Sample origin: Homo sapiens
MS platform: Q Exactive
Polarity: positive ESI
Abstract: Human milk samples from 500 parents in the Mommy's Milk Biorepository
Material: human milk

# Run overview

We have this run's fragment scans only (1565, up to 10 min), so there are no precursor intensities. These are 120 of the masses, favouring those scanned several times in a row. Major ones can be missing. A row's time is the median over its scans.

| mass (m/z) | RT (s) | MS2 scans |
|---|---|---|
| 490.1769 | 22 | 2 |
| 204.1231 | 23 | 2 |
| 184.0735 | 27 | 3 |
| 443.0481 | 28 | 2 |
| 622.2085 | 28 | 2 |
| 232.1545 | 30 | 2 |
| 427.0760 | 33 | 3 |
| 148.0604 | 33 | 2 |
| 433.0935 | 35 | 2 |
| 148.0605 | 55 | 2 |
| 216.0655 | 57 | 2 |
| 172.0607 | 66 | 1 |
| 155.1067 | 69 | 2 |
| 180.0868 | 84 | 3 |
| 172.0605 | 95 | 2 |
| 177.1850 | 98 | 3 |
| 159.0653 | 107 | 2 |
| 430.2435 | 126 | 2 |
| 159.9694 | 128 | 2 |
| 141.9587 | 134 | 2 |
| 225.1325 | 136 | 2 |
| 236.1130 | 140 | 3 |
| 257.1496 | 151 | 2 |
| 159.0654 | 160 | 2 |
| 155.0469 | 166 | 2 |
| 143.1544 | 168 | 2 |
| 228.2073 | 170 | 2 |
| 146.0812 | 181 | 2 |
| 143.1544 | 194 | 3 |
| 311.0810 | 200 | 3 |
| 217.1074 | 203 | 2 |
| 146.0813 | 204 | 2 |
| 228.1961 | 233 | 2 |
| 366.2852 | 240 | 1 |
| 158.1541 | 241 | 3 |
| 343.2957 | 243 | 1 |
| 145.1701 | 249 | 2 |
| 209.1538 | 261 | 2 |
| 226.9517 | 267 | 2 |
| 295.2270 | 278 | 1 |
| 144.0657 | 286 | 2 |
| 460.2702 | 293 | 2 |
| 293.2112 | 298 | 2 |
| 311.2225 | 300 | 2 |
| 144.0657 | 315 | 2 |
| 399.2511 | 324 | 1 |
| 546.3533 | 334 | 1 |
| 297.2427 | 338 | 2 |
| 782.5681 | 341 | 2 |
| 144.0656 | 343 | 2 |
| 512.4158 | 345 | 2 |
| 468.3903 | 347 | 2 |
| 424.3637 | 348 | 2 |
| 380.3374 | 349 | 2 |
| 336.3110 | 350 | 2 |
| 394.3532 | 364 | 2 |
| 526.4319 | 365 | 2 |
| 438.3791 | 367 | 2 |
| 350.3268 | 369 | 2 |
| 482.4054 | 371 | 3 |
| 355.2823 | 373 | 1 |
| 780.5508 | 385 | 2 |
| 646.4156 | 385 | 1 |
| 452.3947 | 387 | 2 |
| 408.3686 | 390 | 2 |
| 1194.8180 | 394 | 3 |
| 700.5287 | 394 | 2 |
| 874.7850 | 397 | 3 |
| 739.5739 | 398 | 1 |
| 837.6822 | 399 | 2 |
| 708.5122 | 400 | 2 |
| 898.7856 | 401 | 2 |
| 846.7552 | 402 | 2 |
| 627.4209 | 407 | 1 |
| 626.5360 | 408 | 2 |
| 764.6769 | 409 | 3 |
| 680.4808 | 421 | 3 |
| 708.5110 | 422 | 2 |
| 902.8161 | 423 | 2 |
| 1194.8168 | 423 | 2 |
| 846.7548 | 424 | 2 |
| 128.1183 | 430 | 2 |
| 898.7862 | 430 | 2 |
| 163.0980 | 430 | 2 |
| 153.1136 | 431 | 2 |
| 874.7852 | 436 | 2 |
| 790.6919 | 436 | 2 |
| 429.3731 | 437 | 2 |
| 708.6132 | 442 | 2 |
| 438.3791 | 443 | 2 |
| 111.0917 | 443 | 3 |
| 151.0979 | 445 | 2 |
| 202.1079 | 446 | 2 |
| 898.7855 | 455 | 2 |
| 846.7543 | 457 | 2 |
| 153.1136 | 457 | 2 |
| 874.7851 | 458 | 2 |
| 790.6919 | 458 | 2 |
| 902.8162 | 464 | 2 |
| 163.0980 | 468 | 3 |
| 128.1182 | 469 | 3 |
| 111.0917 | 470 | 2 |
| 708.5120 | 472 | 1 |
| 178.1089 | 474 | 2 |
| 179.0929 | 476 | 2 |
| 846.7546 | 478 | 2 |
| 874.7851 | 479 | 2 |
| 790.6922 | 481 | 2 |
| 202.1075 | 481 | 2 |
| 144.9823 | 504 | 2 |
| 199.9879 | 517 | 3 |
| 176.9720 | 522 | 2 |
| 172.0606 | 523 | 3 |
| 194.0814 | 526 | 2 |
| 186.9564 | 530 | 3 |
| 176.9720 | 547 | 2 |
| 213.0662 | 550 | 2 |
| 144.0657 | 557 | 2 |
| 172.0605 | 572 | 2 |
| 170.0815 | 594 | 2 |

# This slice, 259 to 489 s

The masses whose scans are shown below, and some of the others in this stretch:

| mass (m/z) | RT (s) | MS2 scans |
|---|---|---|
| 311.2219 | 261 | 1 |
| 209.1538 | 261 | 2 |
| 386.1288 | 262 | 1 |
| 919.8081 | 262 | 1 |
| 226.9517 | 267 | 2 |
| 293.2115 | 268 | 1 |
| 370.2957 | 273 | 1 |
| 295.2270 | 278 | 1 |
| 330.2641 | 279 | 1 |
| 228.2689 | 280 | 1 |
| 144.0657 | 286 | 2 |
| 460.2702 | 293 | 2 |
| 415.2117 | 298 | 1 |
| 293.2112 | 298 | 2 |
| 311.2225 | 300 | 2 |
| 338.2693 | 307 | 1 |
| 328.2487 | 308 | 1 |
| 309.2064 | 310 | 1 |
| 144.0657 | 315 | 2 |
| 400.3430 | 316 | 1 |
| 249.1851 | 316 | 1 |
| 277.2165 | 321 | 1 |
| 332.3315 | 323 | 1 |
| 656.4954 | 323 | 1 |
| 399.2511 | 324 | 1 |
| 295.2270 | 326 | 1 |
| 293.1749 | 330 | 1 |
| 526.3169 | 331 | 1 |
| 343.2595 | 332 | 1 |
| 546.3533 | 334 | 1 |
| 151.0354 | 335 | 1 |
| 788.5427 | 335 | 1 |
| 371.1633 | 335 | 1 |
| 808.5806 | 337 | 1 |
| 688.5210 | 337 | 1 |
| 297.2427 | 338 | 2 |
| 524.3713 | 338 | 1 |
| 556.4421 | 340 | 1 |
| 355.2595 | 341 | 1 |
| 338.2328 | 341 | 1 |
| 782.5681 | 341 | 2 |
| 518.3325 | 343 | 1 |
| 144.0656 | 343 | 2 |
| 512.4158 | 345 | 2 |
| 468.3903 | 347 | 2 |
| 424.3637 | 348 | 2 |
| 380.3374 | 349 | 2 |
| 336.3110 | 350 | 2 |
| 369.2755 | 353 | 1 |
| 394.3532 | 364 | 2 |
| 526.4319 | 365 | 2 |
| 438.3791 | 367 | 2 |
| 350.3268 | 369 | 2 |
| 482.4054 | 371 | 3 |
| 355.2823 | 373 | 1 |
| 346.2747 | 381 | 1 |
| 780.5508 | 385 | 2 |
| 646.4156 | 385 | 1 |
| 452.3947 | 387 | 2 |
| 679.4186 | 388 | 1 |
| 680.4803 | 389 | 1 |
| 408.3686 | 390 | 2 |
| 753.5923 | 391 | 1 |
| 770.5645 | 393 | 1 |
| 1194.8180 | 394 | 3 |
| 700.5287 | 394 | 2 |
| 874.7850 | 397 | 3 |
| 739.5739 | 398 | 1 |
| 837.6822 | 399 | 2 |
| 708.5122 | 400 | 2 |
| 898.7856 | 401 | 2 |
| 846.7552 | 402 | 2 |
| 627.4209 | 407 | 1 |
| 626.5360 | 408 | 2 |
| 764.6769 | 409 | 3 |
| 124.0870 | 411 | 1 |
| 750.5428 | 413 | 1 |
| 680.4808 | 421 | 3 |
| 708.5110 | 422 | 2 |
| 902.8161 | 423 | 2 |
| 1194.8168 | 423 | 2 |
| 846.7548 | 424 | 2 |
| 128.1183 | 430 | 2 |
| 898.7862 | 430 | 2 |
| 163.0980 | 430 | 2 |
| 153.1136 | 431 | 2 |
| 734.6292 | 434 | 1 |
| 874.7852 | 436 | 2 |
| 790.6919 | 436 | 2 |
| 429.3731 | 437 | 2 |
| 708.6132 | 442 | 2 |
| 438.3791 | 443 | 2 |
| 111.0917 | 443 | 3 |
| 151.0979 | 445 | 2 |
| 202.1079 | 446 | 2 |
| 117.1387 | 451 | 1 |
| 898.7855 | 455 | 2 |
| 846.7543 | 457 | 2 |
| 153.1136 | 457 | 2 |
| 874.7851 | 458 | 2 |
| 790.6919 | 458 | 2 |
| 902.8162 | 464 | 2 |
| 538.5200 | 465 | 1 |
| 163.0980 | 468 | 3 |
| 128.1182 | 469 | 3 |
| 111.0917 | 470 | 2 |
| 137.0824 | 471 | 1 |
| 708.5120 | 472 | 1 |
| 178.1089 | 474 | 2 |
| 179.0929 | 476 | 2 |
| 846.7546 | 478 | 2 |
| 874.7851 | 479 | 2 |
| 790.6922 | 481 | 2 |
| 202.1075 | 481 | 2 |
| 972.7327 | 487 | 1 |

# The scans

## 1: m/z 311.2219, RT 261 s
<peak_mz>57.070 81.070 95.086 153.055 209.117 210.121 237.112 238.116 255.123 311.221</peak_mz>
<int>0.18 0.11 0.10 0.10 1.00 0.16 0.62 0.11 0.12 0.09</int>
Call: Composition C18H31O4+; not identified further.
Fragment ions: 57.070 C4H9+; 81.070 C6H9+; 95.086 C7H11+; 153.055 C8H9O3+; 209.117 C12H17O3+; 311.221 precursor

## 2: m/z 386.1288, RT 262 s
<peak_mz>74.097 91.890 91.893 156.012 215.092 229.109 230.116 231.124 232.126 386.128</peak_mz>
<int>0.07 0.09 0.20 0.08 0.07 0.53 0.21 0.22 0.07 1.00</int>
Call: Best ion formula, uncertain: C18H20N5O3S+.
Fragment ions: 74.097 C4H12N+; 156.012 C6H6NO2S+; 215.092 C11H11N4O+; 229.109 C12H13N4O+; 230.116 C12H14N4O+•; 231.124 C12H15N4O+; 386.128 precursor

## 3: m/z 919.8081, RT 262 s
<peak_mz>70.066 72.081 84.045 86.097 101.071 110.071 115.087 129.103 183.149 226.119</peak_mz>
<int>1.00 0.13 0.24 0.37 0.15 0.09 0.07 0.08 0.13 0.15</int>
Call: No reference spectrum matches. No confident formula. Fragments with one fitting formula: 129.103 C6H13N2O+, 115.087 C5H11N2O+, 110.071 C5H8N3+, 101.071 C4H9N2O+, 86.097 C5H12N+, 84.045 C4H6NO+, 72.081 C4H10N+, 70.066 C4H8N+. Commonly read as 86.097 (leucine or isoleucine immonium), 84.045 (glutamate or glutamine fragment), 70.066 (proline immonium), though other structures fit.

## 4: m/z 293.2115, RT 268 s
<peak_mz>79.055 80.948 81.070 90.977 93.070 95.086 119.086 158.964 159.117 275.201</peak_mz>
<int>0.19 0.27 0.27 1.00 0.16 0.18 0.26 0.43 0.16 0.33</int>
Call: Composition C18H29O3+; not identified further.
Fragment ions: 79.055 C6H7+; 81.070 C6H9+; 93.070 C7H9+; 95.086 C7H11+; 119.086 C9H11+; 159.117 C12H15+; 275.201 C18H27O2+ loss of H2O

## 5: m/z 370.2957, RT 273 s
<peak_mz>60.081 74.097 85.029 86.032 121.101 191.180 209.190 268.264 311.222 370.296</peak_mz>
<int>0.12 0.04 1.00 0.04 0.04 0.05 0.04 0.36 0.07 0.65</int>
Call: Level 3: CAR 14:1 | C21H39NO4 | [M+H]+.
Fragment ions: 60.081 C3H10N+; 74.097 C4H12N+; 85.029 C4H5O2+; 191.180 C14H23+; 268.264 C17H34NO+; 311.222 C18H31O4+ loss of C3H9N; 370.296 precursor

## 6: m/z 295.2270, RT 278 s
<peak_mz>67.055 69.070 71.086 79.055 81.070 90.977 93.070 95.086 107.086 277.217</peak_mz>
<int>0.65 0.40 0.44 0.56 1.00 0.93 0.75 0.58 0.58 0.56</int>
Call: Composition C18H31O3+; not identified further.
Fragment ions: 67.055 C5H7+; 69.070 C5H9+; 71.086 C5H11+; 79.055 C6H7+; 81.070 C6H9+; 93.070 C7H9+; 95.086 C7H11+; 107.086 C8H11+; 277.217 C18H29O2+ loss of H2O

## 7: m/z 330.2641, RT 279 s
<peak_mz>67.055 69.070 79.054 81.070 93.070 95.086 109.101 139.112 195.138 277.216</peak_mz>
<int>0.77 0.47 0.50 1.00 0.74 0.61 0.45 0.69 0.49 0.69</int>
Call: Ion C18H36NO4+, likely [M+NH4]+ of C18H32O4; structure open.
Fragment ions: 67.055 C5H7+; 69.070 C5H9+; 79.054 C6H7+; 81.070 C6H9+; 93.070 C7H9+; 95.086 C7H11+; 109.101 C8H13+; 139.112 C9H15O+; 277.216 C18H29O2+ loss of 2 H2O + NH3

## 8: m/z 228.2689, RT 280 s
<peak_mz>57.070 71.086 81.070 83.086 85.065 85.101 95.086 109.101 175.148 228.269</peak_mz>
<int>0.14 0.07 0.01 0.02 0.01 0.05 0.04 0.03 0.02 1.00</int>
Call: Composition C15H34N+; not identified further.
Fragment ions: 57.070 C4H9+; 71.086 C5H11+; 83.086 C6H11+; 85.101 C6H13+; 228.269 precursor

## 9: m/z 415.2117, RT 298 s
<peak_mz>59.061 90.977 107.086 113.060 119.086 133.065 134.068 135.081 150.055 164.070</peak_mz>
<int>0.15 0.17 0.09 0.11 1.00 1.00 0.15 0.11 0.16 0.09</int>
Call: Ion C24H31O6+, likely [M+H]+ of C24H30O6; structure open.
Structure candidates for C24H30O6 [M+H]+, most likely first: Dimethyldibenzylidene sorbitol, Cc1ccc(C2OC3COC(c4ccc(C)c(C)c4)OC3C(C(O)CO)O2)cc1C, p=0.17; Cc1ccc(C2OCC(C3OC(c4ccc(C)c(C)c4)OC3C(O)CO)O2)cc1C, p=0.05; CCc1ccc(C2OC3COC(c4ccc(CC)cc4)OC3C(C(O)CO)O2)cc1, p=0.04; Cc1cc(C)cc(C2OC3COC(c4cc(C)cc(C)c4)OC3C(C(O)CO)O2)c1, p=0.04; Cc1ccc(C2OC3COC(c4ccc(C)cc4C)OC3C(C(O)CO)O2)c(C)c1, p=0.03; other, p=0.67
Fragment ions: 107.086 C8H11+; 113.060 C6H9O2+; 119.086 C9H11+; 133.065 C9H9O+; 135.081 C9H11O+

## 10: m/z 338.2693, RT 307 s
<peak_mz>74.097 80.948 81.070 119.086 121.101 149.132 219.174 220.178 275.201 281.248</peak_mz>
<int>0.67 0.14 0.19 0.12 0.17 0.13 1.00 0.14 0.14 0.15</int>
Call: Composition C20H36NO3+; not identified further.
Fragment ions: 81.070 C6H9+; 119.086 C9H11+; 121.101 C9H13+; 149.132 C11H17+; 219.174 C15H23O+; 275.201 C18H27O2+; 281.248 C18H33O2+ loss of C2H3NO

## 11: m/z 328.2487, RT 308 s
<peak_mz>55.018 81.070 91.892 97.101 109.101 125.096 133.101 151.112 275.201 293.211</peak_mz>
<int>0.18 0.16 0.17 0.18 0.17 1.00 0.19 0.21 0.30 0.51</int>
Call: Ion C18H34NO4+, likely [M+NH4]+ of C18H30O4; structure open.
Fragment ions: 55.018 C3H3O+; 81.070 C6H9+; 97.101 C7H13+; 109.101 C8H13+; 125.096 C8H13O+; 133.101 C10H13+; 151.112 C10H15O+; 275.201 C18H27O2+ loss of 2 H2O + NH3; 293.211 C18H29O3+ loss of H2O + NH3

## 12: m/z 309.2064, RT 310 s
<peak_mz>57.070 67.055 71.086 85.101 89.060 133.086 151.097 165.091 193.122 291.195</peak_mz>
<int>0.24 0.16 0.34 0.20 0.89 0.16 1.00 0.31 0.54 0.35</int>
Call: Composition C18H29O4+; not identified further.
Fragment ions: 57.070 C4H9+; 67.055 C5H7+; 71.086 C5H11+; 85.101 C6H13+; 151.097 C6H15O4+; 165.091 C10H13O2+; 193.122 C12H17O2+; 291.195 C18H27O3+ loss of H2O

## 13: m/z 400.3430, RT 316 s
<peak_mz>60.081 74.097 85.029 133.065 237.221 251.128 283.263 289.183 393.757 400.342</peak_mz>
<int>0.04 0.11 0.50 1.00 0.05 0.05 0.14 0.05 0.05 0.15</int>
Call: Composition C23H46NO4+; not identified further. Class: Fatty Acyls.
Fragment ions: 60.081 C3H10N+; 74.097 C4H12N+; 85.029 C4H5O2+; 133.065 C9H9O+; 237.221 C16H29O+; 283.263 C18H35O2+; 400.342 precursor

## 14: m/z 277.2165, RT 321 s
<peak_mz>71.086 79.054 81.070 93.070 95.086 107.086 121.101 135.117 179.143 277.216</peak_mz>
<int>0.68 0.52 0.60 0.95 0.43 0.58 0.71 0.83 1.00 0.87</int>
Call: Composition C18H29O2+; not identified further.
Fragment ions: 71.086 C5H11+; 79.054 C6H7+; 81.070 C6H9+; 93.070 C7H9+; 95.086 C7H11+; 107.086 C8H11+; 121.101 C9H13+; 135.117 C10H15+; 179.143 C12H19O+ loss of C6H10O; 277.216 precursor

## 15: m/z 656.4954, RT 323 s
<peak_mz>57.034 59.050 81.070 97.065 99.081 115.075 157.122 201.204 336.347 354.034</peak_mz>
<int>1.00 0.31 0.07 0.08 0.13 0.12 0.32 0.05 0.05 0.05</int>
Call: Ion C33H70NO11+, likely [M+NH4]+ of C33H66O11; structure open. Class: Organooxygen compounds.
Structure candidates for C33H66O11 [M+NH4]+, most likely first: C=CCOCC(C)OCC(C)OCC(C)OCC(C)OCC(C)OCC(C)OCC(C)OCC(C)OCC(C)OCC(C)O (in silico), p=0.10; C=CCOC(C)COC(C)COC(C)COC(C)COC(C)COC(C)COC(C)COC(C)COC(C)COC(C)CO (in silico), p=0.08; CCC(C)(C)C(=O)OCC(C)OCC(C)OCC(C)OCC(C)OCC(C)OCC(C)OCC(C)OCC(C)OCC(C)O, p=0.03; C=CCOCCCOCCCOCCCOCCCOCCCOCCCOCCCOCCCOCCCOCC(C)O, p=0.03; other, p=0.76
Fragment ions: 57.034 C3H5O+; 59.050 C3H7O+; 81.070 C6H9+; 97.065 C6H9O+; 99.081 C6H11O+; 115.075 C6H11O2+; 157.122 C9H17O2+

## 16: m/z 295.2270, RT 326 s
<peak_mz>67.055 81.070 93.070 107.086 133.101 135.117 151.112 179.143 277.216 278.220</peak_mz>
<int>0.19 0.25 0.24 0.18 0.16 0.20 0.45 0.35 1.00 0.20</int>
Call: Tentatively the lipid FA 18:3;O (C18H30O3, [M+H]+).
Fragment ions: 67.055 C5H7+; 81.070 C6H9+; 93.070 C7H9+; 107.086 C8H11+; 133.101 C10H13+; 135.117 C10H15+; 151.112 C10H15O+; 179.143 C12H19O+; 277.216 C18H29O2+ loss of H2O

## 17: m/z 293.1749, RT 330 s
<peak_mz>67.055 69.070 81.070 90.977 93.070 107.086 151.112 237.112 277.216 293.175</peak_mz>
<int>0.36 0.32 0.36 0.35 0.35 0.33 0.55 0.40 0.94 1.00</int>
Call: Best ion formula, uncertain: C17H25O4+.
Fragment ions: 67.055 C5H7+; 69.070 C5H9+; 81.070 C6H9+; 93.070 C7H9+; 107.086 C8H11+; 151.112 C10H15O+; 237.112 C13H17O4+ loss of C4H8; 293.175 precursor

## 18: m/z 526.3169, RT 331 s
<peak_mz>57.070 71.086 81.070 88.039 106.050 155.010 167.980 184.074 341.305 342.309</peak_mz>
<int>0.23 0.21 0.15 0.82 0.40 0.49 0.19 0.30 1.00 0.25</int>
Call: Tentatively the lipid LPS 18:0 (C24H48NO9P, [M+H]+).
Fragment ions: 57.070 C4H9+; 71.086 C5H11+; 81.070 C6H9+; 88.039 C3H6NO2+; 106.050 C3H8NO3+; 155.010 C3H8O5P+; 184.074 C5H15NO4P+; 341.305 C21H41O3+

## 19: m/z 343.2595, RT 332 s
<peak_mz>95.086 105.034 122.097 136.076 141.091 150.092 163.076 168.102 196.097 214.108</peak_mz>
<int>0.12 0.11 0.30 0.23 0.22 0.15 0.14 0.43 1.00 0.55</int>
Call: Ion C18H35N2O4+, likely [M+NH4]+ of C18H31NO4; structure open.
Fragment ions: 95.086 C7H11+; 105.034 C7H5O+; 122.097 C8H12N+; 136.076 C8H10NO+; 141.091 C8H13O2+; 150.092 C9H12NO+; 163.076 C10H11O2+; 168.102 C9H14NO2+; 214.108 C10H16NO4+

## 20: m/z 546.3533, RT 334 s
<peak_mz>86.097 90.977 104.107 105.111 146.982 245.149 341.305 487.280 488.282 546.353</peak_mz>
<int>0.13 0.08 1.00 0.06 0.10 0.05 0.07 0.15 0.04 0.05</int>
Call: Ion C26H54NNaO7P+, likely [M+Na]+ of C26H54NO7P; structure open. Class: Glycerophospholipids.
Fragment ions: 86.097 C5H12N+; 104.107 C5H14NO+; 146.982 C2H5NaO4P+; 341.305 C21H41O3+; 487.280 C23H45NaO7P+ loss of C3H9N; 546.353 precursor

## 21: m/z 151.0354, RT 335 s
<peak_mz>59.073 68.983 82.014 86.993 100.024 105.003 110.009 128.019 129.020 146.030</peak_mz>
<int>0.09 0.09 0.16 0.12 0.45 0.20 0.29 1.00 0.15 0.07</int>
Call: Probably not a sample metabolite as such: magnesium adduct ion, MgC5H7N2O2+.

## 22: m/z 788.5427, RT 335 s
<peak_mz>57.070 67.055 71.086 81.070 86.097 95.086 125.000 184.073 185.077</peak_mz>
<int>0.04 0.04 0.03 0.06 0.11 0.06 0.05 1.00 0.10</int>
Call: Probably PS 36:2, C42H78NO10P, as [M+H]+.
Fragment ions: 81.070 C6H9+; 86.097 C5H12N+; 95.086 C7H11+; 125.000 C2H6O4P+; 184.073 C5H15NO4P+

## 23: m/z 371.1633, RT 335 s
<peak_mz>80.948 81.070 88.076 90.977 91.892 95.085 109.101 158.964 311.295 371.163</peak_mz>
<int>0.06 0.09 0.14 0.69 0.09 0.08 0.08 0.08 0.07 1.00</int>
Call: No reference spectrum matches. No confident formula. Fragments with one fitting formula: 109.101 C8H13+, 95.085 C7H11+, 88.076 C4H10NO+, 81.070 C6H9+.

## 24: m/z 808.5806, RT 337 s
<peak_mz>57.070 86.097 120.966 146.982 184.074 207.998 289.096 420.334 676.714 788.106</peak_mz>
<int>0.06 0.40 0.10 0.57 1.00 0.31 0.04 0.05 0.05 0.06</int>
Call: Best ion formula, uncertain: C44H84NNaO8P+. Class: Glycerophospholipids. A better scan would help confirm this.
Fragment ions: 57.070 C4H9+; 86.097 C5H12N+; 146.982 C2H5NaO4P+; 207.998 C3H8NNaO6P+

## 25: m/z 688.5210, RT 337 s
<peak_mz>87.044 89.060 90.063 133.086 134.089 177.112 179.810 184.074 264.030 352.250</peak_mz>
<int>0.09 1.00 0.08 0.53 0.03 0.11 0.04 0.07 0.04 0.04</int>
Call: Ion C34H74NO12+, likely [M+NH4]+ of C34H70O12; structure open. Class: Organooxygen compounds.
Structure candidates for C34H70O12 [M+NH4]+, most likely first: CCCCCCCCCCCCOCCOCCOCCOCCOCCOCCOCCOCCOCCOCCOCCO, p=0.36; CCCCCCCCCCC(C)OCCOCCOCCOCCOCCOCCOCCOCCOCCOCCOCCO (in silico), p=0.04; other, p=0.60
Fragment ions: 87.044 C4H7O2+; 89.060 C4H9O2+; 133.086 C6H13O3+; 177.112 C8H17O4+

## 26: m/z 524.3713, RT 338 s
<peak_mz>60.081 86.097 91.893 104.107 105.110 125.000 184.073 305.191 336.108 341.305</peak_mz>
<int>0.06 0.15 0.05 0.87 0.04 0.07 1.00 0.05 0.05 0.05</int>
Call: Appears at about the same time as scan 20, and together they fit one molecule, C26H54NO7P, as [M+Na]+ there and [M+H]+ here. lysophosphatidylcholine; LPC 18:0; C26H54NO7P; [M+H]+.
Fragment ions: 60.081 C3H10N+; 86.097 C5H12N+; 104.107 C5H14NO+; 125.000 C2H6O4P+; 184.073 C5H15NO4P+; 341.305 C21H41O3+

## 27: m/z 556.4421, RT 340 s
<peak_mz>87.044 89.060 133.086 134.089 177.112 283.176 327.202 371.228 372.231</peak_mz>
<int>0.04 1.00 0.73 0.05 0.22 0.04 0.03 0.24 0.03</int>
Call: Likely Octaethylene glycol monododecyl ether, CCCCCCCCCCCCOCCOCCOCCOCCOCCOCCOCCOCCO or a close isomer (C28H58O9, [M+NH4]+). Class: Organooxygen compounds.
Fragment ions: 87.044 C4H7O2+; 89.060 C4H9O2+; 133.086 C6H13O3+; 177.112 C8H17O4+; 371.228 C16H35O9+

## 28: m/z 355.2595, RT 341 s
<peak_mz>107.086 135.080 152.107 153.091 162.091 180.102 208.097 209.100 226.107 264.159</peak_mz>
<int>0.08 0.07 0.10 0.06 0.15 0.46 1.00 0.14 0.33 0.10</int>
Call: Ion C19H35N2O4+, likely [M+NH4]+ of C19H31NO4; structure open. Much of the strong signal is not assigned to this ion.

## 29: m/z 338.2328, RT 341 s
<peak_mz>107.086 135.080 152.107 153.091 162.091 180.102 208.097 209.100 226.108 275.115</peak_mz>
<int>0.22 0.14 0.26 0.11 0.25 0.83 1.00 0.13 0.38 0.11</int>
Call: Comes out with scan 28, and together they fit one molecule, C19H31NO4, as [M+NH4]+ there and [M+H]+ here. The ion is then C19H32NO4+.
Fragment ions: 107.086 C8H11+; 135.080 C9H11O+; 152.107 C9H14NO+; 153.091 C9H13O2+; 162.091 C10H12NO+; 180.102 C10H14NO2+; 208.097 C11H14NO3+; 226.108 C11H16NO4+

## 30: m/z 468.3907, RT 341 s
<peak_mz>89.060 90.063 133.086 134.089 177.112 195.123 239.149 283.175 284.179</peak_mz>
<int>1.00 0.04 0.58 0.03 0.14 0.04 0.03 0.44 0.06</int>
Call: Ion C24H54NO7+, likely [M+NH4]+ of C24H50O7; structure open. Class: Organooxygen compounds.
Structure candidates for C24H50O7 [M+NH4]+, most likely first: Hexaethylene glycol monododecyl ether, CCCCCCCCCCCCOCCOCCOCCOCCOCCOCCO, p=0.38; CCCCCCCCCCC(C)OCCOCCOCCOCCOCCOCCO (in silico), p=0.05; other, p=0.57
Fragment ions: 283.175 C12H27O7+

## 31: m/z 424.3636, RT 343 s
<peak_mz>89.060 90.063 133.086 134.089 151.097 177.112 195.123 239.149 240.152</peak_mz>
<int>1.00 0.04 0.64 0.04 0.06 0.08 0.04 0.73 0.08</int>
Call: Likely Laureth-5, CCCCCCCCCCCCOCCOCCOCCOCCOCCO or a close isomer (C22H46O6, [M+NH4]+). Class: Organooxygen compounds.
Structure candidates for C22H46O6 [M+NH4]+, most likely first: Laureth-5, CCCCCCCCCCCCOCCOCCOCCOCCOCCO, p=0.49; CCCCCCCCCCC(C)OCCOCCOCCOCCOCCO, p=0.17; CCCCCCCCCC(CC)OCCOCCOCCOCCOCCO, p=0.09; CCCCCCCC(CCCC)OCCOCCOCCOCCOCCO, p=0.04; other, p=0.21
Fragment ions: 151.097 C6H15O4+; 195.123 C8H19O5+; 239.149 C10H23O6+

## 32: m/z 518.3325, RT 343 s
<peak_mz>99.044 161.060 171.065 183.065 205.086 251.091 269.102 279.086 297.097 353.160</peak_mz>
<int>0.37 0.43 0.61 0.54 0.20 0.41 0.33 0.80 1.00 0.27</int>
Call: Best ion formula, uncertain: C26H48NO9+. A better scan would help confirm this.
Fragment ions: 99.044 C5H7O2+; 161.060 C10H9O2+; 171.065 C8H11O4+; 183.065 C9H11O4+; 205.086 C12H13O3+; 251.091 C13H15O5+; 269.102 C13H17O6+; 279.086 C14H15O6+

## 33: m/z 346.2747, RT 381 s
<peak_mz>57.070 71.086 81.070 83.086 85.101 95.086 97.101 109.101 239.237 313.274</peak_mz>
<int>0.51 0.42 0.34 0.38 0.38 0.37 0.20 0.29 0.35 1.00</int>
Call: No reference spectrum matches. No confident formula. Fragments with one fitting formula: 109.101 C8H13+, 97.101 C7H13+, 95.086 C7H11+, 85.101 C6H13+, 83.086 C6H11+, 81.070 C6H9+, 71.086 C5H11+.

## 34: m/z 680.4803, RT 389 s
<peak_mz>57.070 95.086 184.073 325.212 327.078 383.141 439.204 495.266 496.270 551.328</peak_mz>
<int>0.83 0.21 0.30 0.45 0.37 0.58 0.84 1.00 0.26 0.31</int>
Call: Composition C42H67NO4P+; not identified further. Class: Organic phosphoric acids and derivatives.
Fragment ions: 57.070 C4H9+; 95.086 C7H11+; 184.073 C5H15NO4P+; 327.078 C18H16O4P+; 383.141 C22H24O4P+; 439.204 C26H32O4P+; 495.266 C30H40O4P+; 551.328 C34H48O4P+

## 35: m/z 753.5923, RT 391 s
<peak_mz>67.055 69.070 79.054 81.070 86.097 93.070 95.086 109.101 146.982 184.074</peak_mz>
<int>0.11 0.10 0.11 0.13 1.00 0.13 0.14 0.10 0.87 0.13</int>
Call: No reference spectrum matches. No confident formula. Fragments with one fitting formula: 109.101 C8H13+, 95.086 C7H11+, 93.070 C7H9+, 86.097 C5H12N+, 81.070 C6H9+, 79.054 C6H7+, 69.070 C5H9+, 67.055 C5H7+.

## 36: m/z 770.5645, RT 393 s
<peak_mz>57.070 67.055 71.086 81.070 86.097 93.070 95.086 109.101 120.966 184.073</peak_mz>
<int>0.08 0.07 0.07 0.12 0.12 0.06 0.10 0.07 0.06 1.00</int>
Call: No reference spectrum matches. No confident formula. Fragments with one fitting formula: 109.101 C8H13+, 95.086 C7H11+, 93.070 C7H9+, 86.097 C5H12N+, 81.070 C6H9+, 71.086 C5H11+, 67.055 C5H7+, 57.070 C4H9+.

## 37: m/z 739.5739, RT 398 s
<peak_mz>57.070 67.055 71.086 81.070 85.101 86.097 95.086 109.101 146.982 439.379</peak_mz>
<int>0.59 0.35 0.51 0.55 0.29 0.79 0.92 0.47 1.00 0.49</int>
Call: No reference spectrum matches. No confident formula. Fragments with one fitting formula: 109.101 C8H13+, 95.086 C7H11+, 86.097 C5H12N+, 85.101 C6H13+, 81.070 C6H9+, 71.086 C5H11+, 67.055 C5H7+.

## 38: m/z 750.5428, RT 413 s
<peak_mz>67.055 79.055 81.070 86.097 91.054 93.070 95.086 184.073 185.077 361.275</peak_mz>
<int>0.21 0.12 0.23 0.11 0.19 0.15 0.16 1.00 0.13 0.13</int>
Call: Composition C43H77NO7P+; not identified further. Class: Glycerophospholipids. A better scan would help confirm this.
Fragment ions: 67.055 C5H7+; 79.055 C6H7+; 81.070 C6H9+; 86.097 C5H12N+; 91.054 C7H7+; 93.070 C7H9+; 95.086 C7H11+; 184.073 C5H15NO4P+; 361.275 C23H37O3+

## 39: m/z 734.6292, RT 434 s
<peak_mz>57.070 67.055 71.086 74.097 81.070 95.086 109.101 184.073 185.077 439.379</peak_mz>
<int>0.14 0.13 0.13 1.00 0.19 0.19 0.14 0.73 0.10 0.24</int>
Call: The ion is best explained as C45H84NO6+.
Fragment ions: 57.070 C4H9+; 67.055 C5H7+; 71.086 C5H11+; 81.070 C6H9+; 95.086 C7H11+; 109.101 C8H13+; 439.379 C27H51O4+

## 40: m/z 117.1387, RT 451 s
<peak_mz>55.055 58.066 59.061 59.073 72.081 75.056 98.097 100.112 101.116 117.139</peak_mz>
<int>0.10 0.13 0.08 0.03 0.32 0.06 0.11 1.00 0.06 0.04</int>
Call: Ion C6H17N2+, likely [M+H]+ of C6H16N2; structure open. Class: Organonitrogen compounds.
Fragment ions: 55.055 C4H7+; 58.066 C3H8N+ loss of C3H9N; 59.061 C2H7N2+ loss of C4H10; 72.081 C4H10N+ loss of C2H7N; 100.112 C6H14N+ loss of NH3; 117.139 precursor

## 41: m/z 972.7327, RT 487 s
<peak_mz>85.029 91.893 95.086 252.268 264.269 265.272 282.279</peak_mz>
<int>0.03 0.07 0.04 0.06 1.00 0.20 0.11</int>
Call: Lipid Hex2Cer 42:2;O2 (C54H101NO13, [M+H]+); chains and positions are not fixed.
Fragment ions: 252.268 C17H34N+; 264.269 C18H34N+; 282.279 C18H36NO+

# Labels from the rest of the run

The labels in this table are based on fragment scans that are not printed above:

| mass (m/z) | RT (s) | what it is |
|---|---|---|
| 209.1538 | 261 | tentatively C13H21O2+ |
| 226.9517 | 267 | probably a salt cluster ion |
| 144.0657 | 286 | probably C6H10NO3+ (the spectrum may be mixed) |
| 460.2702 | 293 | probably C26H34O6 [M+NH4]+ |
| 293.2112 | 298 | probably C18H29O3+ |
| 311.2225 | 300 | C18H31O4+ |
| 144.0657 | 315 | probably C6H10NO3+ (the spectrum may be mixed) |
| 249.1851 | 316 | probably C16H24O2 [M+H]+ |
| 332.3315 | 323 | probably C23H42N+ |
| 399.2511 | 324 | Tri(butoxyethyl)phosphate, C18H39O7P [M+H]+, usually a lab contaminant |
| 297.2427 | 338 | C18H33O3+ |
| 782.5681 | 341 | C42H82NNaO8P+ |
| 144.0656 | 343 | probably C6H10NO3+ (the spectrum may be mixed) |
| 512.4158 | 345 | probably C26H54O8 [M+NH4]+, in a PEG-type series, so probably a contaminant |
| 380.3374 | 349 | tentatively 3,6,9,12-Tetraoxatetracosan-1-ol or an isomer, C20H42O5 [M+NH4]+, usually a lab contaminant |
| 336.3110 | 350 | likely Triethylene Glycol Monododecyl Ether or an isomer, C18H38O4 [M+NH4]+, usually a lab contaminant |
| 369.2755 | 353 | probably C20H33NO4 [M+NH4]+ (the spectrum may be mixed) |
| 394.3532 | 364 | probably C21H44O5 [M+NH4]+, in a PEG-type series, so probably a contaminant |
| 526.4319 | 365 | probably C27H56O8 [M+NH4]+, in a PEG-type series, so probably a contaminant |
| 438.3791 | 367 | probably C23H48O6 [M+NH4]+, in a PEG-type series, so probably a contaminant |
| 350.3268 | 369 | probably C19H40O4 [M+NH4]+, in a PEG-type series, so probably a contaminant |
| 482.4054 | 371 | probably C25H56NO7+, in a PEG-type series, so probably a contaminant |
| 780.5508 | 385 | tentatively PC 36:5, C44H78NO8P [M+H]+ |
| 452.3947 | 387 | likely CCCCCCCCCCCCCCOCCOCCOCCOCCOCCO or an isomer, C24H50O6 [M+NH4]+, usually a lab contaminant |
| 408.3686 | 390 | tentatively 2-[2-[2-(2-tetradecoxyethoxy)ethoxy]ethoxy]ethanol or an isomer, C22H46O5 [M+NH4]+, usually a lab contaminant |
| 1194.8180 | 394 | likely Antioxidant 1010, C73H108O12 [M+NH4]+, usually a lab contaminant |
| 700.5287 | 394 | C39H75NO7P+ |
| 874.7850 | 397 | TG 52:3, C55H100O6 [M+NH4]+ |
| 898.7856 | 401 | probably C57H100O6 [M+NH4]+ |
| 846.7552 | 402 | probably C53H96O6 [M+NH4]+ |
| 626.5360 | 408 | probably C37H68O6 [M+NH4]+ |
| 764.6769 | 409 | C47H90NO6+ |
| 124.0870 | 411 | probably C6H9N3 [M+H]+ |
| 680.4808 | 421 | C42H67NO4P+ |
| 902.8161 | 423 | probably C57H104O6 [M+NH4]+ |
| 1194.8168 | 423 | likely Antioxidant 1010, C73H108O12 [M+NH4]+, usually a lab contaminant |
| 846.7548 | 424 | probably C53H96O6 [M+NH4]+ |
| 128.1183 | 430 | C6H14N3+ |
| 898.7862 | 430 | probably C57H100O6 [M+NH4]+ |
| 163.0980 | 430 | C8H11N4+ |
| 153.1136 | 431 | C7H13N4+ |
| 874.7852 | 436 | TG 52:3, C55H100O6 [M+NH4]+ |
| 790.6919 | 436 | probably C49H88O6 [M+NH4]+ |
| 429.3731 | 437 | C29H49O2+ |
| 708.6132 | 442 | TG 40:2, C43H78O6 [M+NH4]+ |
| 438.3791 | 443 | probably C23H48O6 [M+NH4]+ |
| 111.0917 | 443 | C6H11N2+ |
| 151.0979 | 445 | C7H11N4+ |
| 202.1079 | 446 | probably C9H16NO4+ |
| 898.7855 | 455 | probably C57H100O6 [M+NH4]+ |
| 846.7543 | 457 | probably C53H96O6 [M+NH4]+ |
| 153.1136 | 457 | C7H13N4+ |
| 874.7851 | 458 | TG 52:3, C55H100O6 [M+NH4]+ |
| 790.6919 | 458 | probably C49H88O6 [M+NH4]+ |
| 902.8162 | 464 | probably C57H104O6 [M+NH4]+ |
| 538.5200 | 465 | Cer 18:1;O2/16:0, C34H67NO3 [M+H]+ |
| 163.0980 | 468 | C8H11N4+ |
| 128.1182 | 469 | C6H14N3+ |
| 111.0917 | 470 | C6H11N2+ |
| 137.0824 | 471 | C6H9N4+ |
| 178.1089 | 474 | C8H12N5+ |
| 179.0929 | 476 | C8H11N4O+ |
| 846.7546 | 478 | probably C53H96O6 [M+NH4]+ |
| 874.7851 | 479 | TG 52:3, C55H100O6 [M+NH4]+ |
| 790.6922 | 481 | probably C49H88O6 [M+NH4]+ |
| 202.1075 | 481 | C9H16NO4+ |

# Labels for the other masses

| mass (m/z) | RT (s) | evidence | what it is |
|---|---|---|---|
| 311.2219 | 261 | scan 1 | C18H31O4+ |
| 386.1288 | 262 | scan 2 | tentatively C18H20N5O3S+ |
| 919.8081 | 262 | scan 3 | unassigned |
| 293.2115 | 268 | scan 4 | C18H29O3+ |
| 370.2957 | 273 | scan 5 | CAR 14:1, C21H39NO4 [M+H]+ |
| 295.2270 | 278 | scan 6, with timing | probably [M+H-H2O]+ of the molecule that gives 330.2641 (C18H32O4) |
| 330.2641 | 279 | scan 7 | probably C18H32O4 [M+NH4]+ |
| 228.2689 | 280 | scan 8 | C15H34N+ |
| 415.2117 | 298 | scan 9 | probably C24H30O6 [M+H]+ |
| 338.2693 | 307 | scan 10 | C20H36NO3+ |
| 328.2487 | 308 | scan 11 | probably C18H30O4 [M+NH4]+ |
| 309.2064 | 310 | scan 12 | C18H29O4+ |
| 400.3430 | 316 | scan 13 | C23H46NO4+ |
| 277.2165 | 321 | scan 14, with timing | probably [M+H-H2O]+ of the molecule that gives 295.2270 (tentatively FA 18:3;O) |
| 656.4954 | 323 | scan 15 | probably C33H66O11 [M+NH4]+ |
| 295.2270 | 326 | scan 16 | tentatively FA 18:3;O, C18H30O3 [M+H]+ |
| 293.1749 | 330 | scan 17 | tentatively C17H25O4+ |
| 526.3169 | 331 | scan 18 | tentatively LPS 18:0, C24H48NO9P [M+H]+ |
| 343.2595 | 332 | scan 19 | probably C18H31NO4 [M+NH4]+ |
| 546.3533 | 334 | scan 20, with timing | probably [M+Na]+ of the molecule that gives 524.3713 (LPC 18:0) |
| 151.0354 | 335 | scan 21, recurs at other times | probably a magnesium adduct ion (perhaps background, or a peak's tail) |
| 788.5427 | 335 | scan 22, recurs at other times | likely PS 36:2, C42H78NO10P [M+H]+ (perhaps background, or a peak's tail) |
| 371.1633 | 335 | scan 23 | unassigned |
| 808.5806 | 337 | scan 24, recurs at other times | tentatively C44H84NNaO8P+ (perhaps background, or a peak's tail) |
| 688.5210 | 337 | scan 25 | probably C34H70O12 [M+NH4]+ |
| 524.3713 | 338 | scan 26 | LPC 18:0, C26H54NO7P [M+H]+ |
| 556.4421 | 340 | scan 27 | likely Octaethylene glycol monododecyl ether or an isomer, C28H58O9 [M+NH4]+, usually a lab contaminant |
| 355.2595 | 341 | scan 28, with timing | probably [M+NH4]+ of the molecule that gives 338.2328 (C19H31NO4) |
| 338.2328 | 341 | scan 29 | probably C19H31NO4 [M+H]+ |
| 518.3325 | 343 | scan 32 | tentatively C26H48NO9+ |
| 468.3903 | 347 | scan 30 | probably C24H50O7 [M+NH4]+, in a PEG-type series, so probably a contaminant |
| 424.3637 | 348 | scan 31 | likely Laureth-5 or an isomer, C22H46O6 [M+NH4]+, usually a lab contaminant |
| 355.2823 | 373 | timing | probably [M+Na]+ of the molecule that gives 350.3268 (C19H40O4), in a PEG-type series, so probably a contaminant |
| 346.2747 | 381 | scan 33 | unassigned |
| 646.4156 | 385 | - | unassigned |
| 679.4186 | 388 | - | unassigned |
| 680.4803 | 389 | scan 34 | C42H67NO4P+ |
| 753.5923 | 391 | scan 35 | unassigned |
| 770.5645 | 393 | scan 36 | unassigned |
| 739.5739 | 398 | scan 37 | unassigned |
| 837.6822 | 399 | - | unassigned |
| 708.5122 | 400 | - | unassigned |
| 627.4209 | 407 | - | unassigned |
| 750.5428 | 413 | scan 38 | probably C43H77NO7P+ |
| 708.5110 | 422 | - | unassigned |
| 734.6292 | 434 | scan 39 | C45H84NO6+ |
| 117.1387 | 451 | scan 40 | probably C6H16N2 [M+H]+ |
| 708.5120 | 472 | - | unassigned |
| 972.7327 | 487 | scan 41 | Hex2Cer 42:2;O2, C54H101NO13 [M+H]+ |

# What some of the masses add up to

- At 279 s, 2 masses probably come from one molecule, C18H32O4: 330.2641 [M+NH4]+ and 295.2270 [M+H-H2O]+.
- At 326 s, 2 masses probably come from one molecule, tentatively FA 18:3;O (C18H30O3): 295.2270 [M+H]+ and 277.2165 [M+H-H2O]+.
- At 338 s, 2 masses probably come from one molecule, LPC 18:0 (C26H54NO7P): 524.3713 [M+H]+ and 546.3533 [M+Na]+.
- At 341 s, 2 masses probably come from one molecule, C19H31NO4: 338.2328 [M+H]+ and 355.2595 [M+NH4]+.
- At 369 s, 2 masses probably come from one molecule, C19H40O4, in a PEG-type series, so probably a contaminant: 350.3268 [M+NH4]+ and 355.2823 [M+Na]+.